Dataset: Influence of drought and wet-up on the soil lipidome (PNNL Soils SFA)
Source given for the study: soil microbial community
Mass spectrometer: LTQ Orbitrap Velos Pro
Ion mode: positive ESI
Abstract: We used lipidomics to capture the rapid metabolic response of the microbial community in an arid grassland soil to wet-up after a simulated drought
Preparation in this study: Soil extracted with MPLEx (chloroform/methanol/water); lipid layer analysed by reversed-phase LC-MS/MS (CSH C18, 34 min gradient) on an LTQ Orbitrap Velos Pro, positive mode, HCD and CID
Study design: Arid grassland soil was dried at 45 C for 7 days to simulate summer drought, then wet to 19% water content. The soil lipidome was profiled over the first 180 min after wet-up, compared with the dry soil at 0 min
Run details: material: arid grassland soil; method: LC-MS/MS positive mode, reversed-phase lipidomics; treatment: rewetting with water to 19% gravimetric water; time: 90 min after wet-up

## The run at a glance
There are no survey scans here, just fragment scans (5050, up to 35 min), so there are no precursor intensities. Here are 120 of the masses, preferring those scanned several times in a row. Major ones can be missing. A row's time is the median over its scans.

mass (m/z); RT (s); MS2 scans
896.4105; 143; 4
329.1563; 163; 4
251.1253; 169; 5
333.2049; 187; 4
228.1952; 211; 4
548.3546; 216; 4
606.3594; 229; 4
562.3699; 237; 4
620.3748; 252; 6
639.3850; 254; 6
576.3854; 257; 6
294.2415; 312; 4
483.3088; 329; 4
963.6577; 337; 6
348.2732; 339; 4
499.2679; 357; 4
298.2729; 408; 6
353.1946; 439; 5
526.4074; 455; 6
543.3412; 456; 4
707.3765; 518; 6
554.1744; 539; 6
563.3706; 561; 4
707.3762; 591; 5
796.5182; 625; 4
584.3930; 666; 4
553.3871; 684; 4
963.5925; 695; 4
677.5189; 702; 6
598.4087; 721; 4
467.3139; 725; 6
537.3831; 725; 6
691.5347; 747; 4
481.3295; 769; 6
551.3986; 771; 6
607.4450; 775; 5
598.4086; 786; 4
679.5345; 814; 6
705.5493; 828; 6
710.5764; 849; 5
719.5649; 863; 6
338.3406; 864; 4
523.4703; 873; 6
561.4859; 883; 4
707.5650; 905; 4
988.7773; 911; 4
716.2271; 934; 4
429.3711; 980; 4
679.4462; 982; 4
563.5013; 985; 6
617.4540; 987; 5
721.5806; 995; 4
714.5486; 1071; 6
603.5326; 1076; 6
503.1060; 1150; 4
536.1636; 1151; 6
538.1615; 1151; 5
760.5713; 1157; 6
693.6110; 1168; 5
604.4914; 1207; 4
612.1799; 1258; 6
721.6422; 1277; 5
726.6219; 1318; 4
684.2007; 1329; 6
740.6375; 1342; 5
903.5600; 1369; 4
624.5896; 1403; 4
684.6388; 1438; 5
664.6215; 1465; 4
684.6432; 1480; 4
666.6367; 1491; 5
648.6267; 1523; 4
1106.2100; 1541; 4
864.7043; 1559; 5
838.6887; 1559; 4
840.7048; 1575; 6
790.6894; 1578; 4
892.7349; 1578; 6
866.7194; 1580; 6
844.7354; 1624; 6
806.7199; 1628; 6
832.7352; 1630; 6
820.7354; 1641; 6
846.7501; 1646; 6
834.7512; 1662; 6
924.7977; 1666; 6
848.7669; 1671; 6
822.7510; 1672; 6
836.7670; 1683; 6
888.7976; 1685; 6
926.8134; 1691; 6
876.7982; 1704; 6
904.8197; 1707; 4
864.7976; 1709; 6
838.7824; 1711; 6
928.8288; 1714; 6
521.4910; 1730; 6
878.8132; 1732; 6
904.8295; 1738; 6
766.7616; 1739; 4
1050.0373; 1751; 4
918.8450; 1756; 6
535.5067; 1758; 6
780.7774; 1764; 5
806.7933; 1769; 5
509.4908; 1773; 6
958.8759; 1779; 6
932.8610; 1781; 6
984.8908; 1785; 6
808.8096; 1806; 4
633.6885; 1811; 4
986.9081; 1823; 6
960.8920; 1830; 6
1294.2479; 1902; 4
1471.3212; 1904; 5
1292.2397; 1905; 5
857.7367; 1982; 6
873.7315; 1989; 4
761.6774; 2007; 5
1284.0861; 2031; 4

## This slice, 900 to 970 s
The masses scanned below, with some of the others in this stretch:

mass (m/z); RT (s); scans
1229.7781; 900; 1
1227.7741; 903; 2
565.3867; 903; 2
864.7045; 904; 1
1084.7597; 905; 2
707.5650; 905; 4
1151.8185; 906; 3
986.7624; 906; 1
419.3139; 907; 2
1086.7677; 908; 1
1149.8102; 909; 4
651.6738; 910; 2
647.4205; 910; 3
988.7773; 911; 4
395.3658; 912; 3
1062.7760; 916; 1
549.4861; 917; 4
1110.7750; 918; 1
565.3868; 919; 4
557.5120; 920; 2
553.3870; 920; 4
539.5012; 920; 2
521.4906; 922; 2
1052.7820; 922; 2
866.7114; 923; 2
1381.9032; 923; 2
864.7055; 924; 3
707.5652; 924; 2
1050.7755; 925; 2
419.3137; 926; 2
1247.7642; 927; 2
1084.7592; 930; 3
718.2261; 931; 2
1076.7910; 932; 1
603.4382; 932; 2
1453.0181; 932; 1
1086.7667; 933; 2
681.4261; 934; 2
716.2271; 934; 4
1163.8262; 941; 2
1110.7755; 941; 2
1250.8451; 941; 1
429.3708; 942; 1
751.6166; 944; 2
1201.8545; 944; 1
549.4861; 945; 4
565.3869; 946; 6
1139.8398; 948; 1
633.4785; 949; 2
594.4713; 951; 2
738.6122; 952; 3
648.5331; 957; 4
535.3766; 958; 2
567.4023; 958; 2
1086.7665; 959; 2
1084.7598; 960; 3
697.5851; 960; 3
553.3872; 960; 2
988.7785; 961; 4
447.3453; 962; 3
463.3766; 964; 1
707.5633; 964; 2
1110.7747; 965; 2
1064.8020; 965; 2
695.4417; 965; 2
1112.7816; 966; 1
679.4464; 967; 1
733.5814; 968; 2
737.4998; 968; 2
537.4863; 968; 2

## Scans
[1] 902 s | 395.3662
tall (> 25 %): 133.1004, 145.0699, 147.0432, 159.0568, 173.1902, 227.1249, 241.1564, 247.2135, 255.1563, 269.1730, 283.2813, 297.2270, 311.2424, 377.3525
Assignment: Ion formula probably C29H47+. This scan alone may not settle the call. Much of the strong signal is not assigned to this ion.

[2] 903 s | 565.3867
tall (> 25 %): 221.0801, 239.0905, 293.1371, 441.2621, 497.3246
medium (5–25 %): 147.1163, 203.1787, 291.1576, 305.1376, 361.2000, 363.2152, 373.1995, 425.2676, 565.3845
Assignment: Likely formula C36H52O5 ([M+H]+, ion C36H53O5+). Estimated probability 0.81.
Possible structures for C36H52O5 [M+H]+ (probability):
  CCC(C)C(=O)C12C(=O)C3=C(OC(C)(C)C4OC34)C(CC=C(C)C)(CC(CC=C(C)C)C1(C)CCC=C(C)C)C2=O (in silico): 0.14
  none of these: 0.86
Assigned peaks:
  565.3845: C36H53O5+ (precursor)
  497.3246: C31H45O5+
  441.2621: C27H37O5+
  425.2676: C27H37O4+
  373.1995: C22H29O5+
  363.2152: C21H31O5+
  361.2000: C21H29O5+
  305.1376: C17H21O5+
  293.1371: C16H21O5+
  291.1576: C17H23O4+
  239.0905: C12H15O5+
  221.0801: C12H13O4+
  203.1787: C15H23+
  147.1163: C11H15+

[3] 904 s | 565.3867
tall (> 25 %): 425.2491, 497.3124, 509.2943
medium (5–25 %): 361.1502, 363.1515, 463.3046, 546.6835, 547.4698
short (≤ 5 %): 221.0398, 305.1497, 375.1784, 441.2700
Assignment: Ion formula probably C36H53O5+. This scan alone may not settle the call. Much of the strong signal is not assigned to this ion.

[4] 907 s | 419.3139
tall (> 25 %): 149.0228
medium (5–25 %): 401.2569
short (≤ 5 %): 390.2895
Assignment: Likely formula C26H42O4 ([M+H]+, ion C26H43O4+). Estimated probability 0.86. Likely class: Benzene and substituted derivatives.
Assigned peaks:
  149.0228: C8H5O3+

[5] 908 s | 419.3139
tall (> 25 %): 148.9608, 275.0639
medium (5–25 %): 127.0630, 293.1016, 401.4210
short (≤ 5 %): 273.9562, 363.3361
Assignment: Ion formula C26H43O4+; adduct and structure open. This scan alone may not settle the call. Much of the strong signal is not assigned to this ion.

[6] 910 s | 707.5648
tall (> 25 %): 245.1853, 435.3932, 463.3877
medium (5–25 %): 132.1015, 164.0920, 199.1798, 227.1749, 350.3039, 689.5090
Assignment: Fragments with one fitting formula: 132.1015 C6H14NO2+. Ranked ion formulas (unconfirmed): C40H75N4O6+, score 0.09.

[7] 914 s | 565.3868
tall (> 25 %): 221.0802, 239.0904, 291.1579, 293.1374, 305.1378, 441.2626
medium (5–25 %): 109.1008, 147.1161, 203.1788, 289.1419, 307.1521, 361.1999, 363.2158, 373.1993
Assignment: Ion formula probably C36H53O5+. Estimated probability 0.81.
Assigned peaks:
  441.2626: C27H37O5+
  373.1993: C22H29O5+
  363.2158: C21H31O5+
  361.1999: C21H29O5+
  307.1521: C17H23O5+
  305.1378: C17H21O5+
  293.1374: C16H21O5+
  291.1579: C17H23O4+
  289.1419: C17H21O4+
  239.0904: C12H15O5+
  221.0802: C12H13O4+
  203.1788: C15H23+
  147.1161: C11H15+
  109.1008: C8H13+

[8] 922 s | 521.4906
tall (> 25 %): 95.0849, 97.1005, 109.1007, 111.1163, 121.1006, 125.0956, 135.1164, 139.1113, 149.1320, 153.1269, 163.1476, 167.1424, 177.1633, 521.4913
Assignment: Ion formula C34H65O3+; adduct and structure open. Another ion of the same compound would help confirm this. Estimated probability 0.90.
Assigned peaks:
  521.4913: C34H65O3+ (precursor)
  177.1633: C13H21+
  167.1424: C11H19O+
  163.1476: C12H19+
  153.1269: C10H17O+
  149.1320: C11H17+
  139.1113: C9H15O+
  135.1164: C10H15+
  125.0956: C8H13O+
  121.1006: C9H13+
  111.1163: C8H15+
  109.1007: C8H13+
  97.1005: C7H13+
  95.0849: C7H11+

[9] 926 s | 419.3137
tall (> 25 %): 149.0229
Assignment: Tentatively Octyl decyl phthalate, CCCCCCCCCCOC(=O)c1ccccc1C(=O)OCCCCCCCC or a related isomer (C26H42O4, [M+H]+). Estimated probability 0.51. Likely class: Benzene and substituted derivatives.
Assigned peaks:
  149.0229: C8H5O3+

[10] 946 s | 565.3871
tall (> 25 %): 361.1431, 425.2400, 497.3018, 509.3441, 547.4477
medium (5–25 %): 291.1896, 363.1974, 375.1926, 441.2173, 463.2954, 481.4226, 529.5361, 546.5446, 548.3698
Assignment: Ion formula probably C36H53O5+. This scan alone may not settle the call. Much of the strong signal is not assigned to this ion.

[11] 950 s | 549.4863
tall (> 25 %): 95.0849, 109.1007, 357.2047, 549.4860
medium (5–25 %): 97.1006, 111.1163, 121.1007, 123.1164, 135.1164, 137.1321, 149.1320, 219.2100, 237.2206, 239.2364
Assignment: Likely formula C35H66O5 ([M+H-H2O]+, ion C35H65O4+). This scan alone may not settle the call. Estimated probability 0.81.
Assigned peaks:
  549.4860: C35H65O4+ (precursor)
  239.2364: C16H31O+
  237.2206: C16H29O+
  219.2100: C16H27+
  149.1320: C11H17+
  137.1321: C10H17+
  135.1164: C10H15+
  123.1164: C9H15+
  121.1007: C9H13+
  111.1163: C8H15+
  109.1007: C8H13+
  97.1006: C7H13+
  95.0849: C7H11+

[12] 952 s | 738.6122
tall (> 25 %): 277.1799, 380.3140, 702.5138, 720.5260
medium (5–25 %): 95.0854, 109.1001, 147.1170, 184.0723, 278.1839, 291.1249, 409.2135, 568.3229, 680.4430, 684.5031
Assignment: Fragments with one fitting formula: 147.1170 C11H15+, 109.1001 C8H13+, 95.0854 C7H11+.

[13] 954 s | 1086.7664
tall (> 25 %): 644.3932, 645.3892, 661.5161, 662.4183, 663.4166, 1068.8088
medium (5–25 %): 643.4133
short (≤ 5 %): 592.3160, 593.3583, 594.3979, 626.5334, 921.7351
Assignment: Ion formula probably C70H104NO8+. Another ion of the same compound would help confirm this. Estimated probability 0.60.
Assigned peaks:
  662.4183: C44H56NO4+
  661.5161: C44H69O4+
  645.3892: C44H53O4+
  644.3932: C40H54NO6+
  643.4133: C45H55O3+
  626.5334: C37H72NO6+

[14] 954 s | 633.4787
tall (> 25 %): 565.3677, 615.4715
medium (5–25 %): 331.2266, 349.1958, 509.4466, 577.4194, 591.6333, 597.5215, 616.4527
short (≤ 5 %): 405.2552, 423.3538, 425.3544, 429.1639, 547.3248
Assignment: Ranked ion formulas (unconfirmed): C35H66N2NaO6+, score 0.17.

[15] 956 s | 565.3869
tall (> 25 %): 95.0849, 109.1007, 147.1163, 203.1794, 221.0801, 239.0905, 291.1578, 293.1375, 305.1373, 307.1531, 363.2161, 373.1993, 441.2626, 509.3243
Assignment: Likely formula C36H52O5 ([M+H]+, ion C36H53O5+). Estimated probability 0.88. Likely class: Prenol lipids.
Possible structures for C36H52O5 [M+H]+ (probability):
  CCC(C)C(=O)C12C(=O)C3=C(OC(C)(C)C4OC34)C(CC=C(C)C)(CC(CC=C(C)C)C1(C)CCC=C(C)C)C2=O (in silico): 0.11
  C=C(C)C=CCC1(C)C(CC=C(C)C)CC2(CC=C(C)C)C(=O)C3=C(OC(C(C)(C)O)C3)C1(C(=O)C(C)CC)C2=O (in silico): 0.03
  none of these: 0.86
Assigned peaks:
  509.3243: C32H45O5+
  441.2626: C27H37O5+
  373.1993: C22H29O5+
  363.2161: C21H31O5+
  307.1531: C17H23O5+
  305.1373: C17H21O5+
  293.1375: C16H21O5+
  291.1578: C17H23O4+
  239.0905: C12H15O5+
  221.0801: C12H13O4+
  203.1794: C15H23+
  147.1163: C11H15+
  109.1007: C8H13+
  95.0849: C7H11+

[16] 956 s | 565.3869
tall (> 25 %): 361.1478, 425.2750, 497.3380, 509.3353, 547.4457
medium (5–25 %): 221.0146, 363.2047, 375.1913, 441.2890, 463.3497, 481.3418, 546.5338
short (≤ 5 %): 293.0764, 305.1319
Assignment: Ion formula probably C36H53O5+. This scan alone may not settle the call. Much of the strong signal is not assigned to this ion.

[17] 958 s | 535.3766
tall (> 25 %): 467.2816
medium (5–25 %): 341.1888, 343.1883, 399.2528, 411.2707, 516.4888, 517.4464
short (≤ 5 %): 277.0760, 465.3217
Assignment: Ion formula probably C35H51O4+. This scan alone may not settle the call. Much of the strong signal is not assigned to this ion.

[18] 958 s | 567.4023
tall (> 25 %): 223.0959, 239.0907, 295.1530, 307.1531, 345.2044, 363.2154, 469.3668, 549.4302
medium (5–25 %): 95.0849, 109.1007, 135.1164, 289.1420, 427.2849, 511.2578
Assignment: Tentatively Furoadhyperforin B, CCC(C)C(=O)C12C(=O)C3=C(OC(C(C)(C)O)C3)C(CC=C(C)C)(CC(CC=C(C)C)C1(C)CCC=C(C)C)C2=O or a related isomer (C36H54O5, [M+H]+). Estimated probability 0.51. Likely class: Prenol lipids.
Assigned peaks:
  469.3668: C31H49O3+
  363.2154: C21H31O5+
  345.2044: C21H29O4+
  307.1531: C17H23O5+
  295.1530: C16H23O5+
  289.1420: C17H21O4+
  239.0907: C12H15O5+
  223.0959: C12H15O4+
  135.1164: C10H15+
  109.1007: C8H13+
  95.0849: C7H11+

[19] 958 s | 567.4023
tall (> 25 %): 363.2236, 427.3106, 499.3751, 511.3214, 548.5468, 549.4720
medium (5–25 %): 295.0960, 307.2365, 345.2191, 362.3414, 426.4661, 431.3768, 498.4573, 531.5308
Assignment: Ion formula probably C36H55O5+. This scan alone may not settle the call. Much of the strong signal is not assigned to this ion.

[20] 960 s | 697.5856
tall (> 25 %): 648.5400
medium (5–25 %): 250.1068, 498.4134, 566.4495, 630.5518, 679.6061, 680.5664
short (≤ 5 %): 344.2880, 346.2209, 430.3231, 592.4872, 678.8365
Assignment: Likely inorganic or metal-containing ion. This scan alone may not settle the call. Estimated probability 0.72.

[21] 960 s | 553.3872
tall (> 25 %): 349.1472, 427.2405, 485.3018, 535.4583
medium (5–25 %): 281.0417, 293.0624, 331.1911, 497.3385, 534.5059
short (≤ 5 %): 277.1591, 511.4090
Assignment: Ion formula probably C35H53O5+. This scan alone may not settle the call. Much of the strong signal is not assigned to this ion.

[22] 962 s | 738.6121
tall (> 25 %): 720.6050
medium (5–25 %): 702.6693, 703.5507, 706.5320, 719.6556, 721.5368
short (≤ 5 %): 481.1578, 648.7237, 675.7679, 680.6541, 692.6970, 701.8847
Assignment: Ranked ion formulas (unconfirmed): C44H85NO5P+, score 0.22; C51H80NO2+, score 0.08.

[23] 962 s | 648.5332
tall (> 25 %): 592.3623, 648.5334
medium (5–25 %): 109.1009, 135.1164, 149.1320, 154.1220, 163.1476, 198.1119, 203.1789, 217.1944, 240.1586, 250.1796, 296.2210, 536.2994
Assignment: Fragments with one fitting formula: 163.1476 C12H19+, 154.1220 C9H16NO+, 149.1320 C11H17+, 135.1164 C10H15+, 109.1009 C8H13+.

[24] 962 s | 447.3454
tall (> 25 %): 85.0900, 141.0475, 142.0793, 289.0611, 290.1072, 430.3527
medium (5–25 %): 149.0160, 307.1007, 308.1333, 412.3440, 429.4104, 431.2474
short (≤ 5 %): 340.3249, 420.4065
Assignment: Ion formula C28H47O4+; adduct and structure open. This scan alone may not settle the call. Much of the strong signal is not assigned to this ion.

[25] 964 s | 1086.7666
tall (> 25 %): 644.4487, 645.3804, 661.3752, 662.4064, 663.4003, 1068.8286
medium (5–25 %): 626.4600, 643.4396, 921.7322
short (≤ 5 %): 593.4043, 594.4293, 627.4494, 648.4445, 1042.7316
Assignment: Ion formula probably C70H104NO8+. Another ion of the same compound would help confirm this. Estimated probability 0.69.
Assigned peaks:
  921.7322: C62H97O5+
  663.4003: C44H55O5+
  661.3752: C43H51NO5+•
  645.3804: C43H51NO4+•
  644.4487: C38H62NO7+
  643.4396: C38H61NO7+•
  626.4600: C35H64NO8+

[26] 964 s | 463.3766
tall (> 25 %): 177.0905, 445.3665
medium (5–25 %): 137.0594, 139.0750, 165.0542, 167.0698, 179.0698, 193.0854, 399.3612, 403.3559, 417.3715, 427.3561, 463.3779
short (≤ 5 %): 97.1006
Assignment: Likely formula C29H50O4 ([M+H]+, ion C29H51O4+). Estimated probability 0.86.
Possible structures for C29H50O4 [M+H]+ (probability):
  CC1=C(C)C(=O)C2(CCC(C)(O)CCCC(C)CCCC(C)CCCC(C)C)OC2(C)C1=O: 0.12
  Alpha-Tocospiro A, CC(=O)C1(O)C(C)=C(C)C(=O)C12CCC(C)(CCCC(C)CCCC(C)CCCC(C)C)O2: 0.11
  CC1=C(CCC(C)(O)CCCC(C)CCCC(C)CCCC(C)C)C(=O)C2(C)OC2(C)C1=O: 0.11
  CC(=O)C12OC(C)(CCCC(C)CCCC(C)CCCC(C)C)CCC1(O)C(=O)C(C)=C2C: 0.05
  CC1=C2CCC(C)(CCCC(C)CCCC(C)CCCC(C)C)OC23OC3(C)C(C)(O)C1=O: 0.03
  none of these: 0.58
Assigned peaks:
  463.3779: C29H51O4+ (precursor)
  445.3665: C29H49O3+
  427.3561: C29H47O2+
  417.3715: C28H49O2+
  403.3559: C27H47O2+
  399.3612: C28H47O+
  193.0854: C11H13O3+
  179.0698: C10H11O3+
  177.0905: C11H13O2+
  167.0698: C9H11O3+
  165.0542: C9H9O3+
  139.0750: C8H11O2+
  137.0594: C8H9O2+
  97.1006: C7H13+

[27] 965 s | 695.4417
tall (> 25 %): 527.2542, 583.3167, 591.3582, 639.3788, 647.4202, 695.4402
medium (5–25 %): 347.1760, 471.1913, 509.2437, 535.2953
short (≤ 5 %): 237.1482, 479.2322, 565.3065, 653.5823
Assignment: Precursor loses C4H8 to 639.3788. Ranked ion formulas (unconfirmed): C42H64O6P+, score 0.17.

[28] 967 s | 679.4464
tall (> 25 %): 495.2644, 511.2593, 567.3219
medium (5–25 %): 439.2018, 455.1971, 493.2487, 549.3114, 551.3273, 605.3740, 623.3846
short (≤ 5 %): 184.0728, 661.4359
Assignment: Ion formula probably C42H64O5P+. Estimated probability 0.53.
Possible structures for C42H63O5P [M+H]+ (probability):
  CC(C)(C)c1ccc(OP(=O)(Oc2ccc(C(C)(C)C)cc2C(C)(C)C)Oc2ccc(C(C)(C)CO)cc2C(C)(C)C)c(C(C)(C)C)c1 (in silico): 0.14
  none of these: 0.86
Assigned peaks:
  661.4359: C42H62O4P+
  623.3846: C38H56O5P+
  605.3740: C38H54O4P+
  567.3219: C34H48O5P+
  551.3273: C34H48O4P+
  549.3114: C34H46O4P+
  511.2593: C30H40O5P+
  495.2644: C30H40O4P+
  493.2487: C30H38O4P+
  455.1971: C26H32O5P+
  439.2018: C26H32O4P+

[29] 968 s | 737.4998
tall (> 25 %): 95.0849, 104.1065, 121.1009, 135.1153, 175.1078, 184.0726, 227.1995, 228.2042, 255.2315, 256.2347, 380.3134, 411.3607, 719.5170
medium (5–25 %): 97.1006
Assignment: Fragments with one fitting formula: 121.1009 C9H13+, 104.1065 C5H14NO+, 97.1006 C7H13+, 95.0849 C7H11+.

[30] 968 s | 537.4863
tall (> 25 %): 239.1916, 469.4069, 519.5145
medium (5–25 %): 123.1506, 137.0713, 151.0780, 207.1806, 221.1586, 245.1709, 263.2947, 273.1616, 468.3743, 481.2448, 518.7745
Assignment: Ion formula C34H65O4+; adduct and structure open. This scan alone may not settle the call.

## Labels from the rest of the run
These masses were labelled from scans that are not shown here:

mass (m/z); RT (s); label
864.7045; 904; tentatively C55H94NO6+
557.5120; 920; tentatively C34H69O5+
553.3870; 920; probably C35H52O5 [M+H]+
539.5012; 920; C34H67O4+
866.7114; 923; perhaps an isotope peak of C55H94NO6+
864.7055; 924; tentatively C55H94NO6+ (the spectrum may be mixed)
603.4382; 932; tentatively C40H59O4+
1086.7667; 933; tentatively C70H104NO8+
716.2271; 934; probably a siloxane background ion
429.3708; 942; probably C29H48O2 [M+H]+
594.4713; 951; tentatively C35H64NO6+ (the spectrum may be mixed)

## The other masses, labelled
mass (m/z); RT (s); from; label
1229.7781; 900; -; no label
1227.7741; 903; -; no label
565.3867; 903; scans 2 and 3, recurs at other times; probably C36H52O5 [M+H]+ (perhaps background, or a peak's tail)
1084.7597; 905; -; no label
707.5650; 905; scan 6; no label
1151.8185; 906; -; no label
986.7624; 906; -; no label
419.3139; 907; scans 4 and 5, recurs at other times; probably C26H42O4 [M+H]+ (perhaps background, or a peak's tail)
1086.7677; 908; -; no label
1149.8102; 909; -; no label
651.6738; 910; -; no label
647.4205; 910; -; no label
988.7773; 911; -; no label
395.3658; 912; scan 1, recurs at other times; tentatively C29H47+ (the spectrum may be mixed) (perhaps background, or a peak's tail)
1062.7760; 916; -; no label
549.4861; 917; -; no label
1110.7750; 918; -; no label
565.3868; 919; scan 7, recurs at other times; tentatively C36H53O5+ (perhaps background, or a peak's tail)
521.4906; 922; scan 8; probably C34H65O3+
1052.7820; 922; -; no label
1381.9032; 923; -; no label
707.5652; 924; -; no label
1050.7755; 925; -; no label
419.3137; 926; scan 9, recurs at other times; tentatively Octyl decyl phthalate or an isomer, C26H42O4 [M+H]+, usually a lab contaminant (perhaps background, or a peak's tail)
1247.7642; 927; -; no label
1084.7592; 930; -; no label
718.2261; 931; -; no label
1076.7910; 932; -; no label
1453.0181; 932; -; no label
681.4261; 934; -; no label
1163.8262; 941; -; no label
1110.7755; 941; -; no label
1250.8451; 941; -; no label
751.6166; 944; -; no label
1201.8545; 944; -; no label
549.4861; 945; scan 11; probably C35H66O5 [M+H-H2O]+
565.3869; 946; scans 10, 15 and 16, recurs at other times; probably C36H52O5 [M+H]+ (perhaps background, or a peak's tail)
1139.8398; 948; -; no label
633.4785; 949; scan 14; no label
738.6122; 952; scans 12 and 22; no label
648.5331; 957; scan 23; no label
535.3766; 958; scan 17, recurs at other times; tentatively C35H51O4+ (the spectrum may be mixed) (perhaps background, or a peak's tail)
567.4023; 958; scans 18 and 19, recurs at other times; tentatively Furoadhyperforin B or an isomer, C36H54O5 [M+H]+ (perhaps background, or a peak's tail)
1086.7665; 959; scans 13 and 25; tentatively C70H104NO8+
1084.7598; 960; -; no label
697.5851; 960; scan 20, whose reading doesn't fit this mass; no label
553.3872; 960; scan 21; tentatively C35H53O5+ (the spectrum may be mixed)
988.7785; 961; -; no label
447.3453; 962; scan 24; probably C28H47O4+ (the spectrum may be mixed)
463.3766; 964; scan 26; probably C29H50O4 [M+H]+
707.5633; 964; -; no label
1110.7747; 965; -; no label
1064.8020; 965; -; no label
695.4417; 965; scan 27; no label
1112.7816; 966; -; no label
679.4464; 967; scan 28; tentatively C42H64O5P+
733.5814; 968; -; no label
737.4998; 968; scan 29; no label
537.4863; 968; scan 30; probably C34H65O4+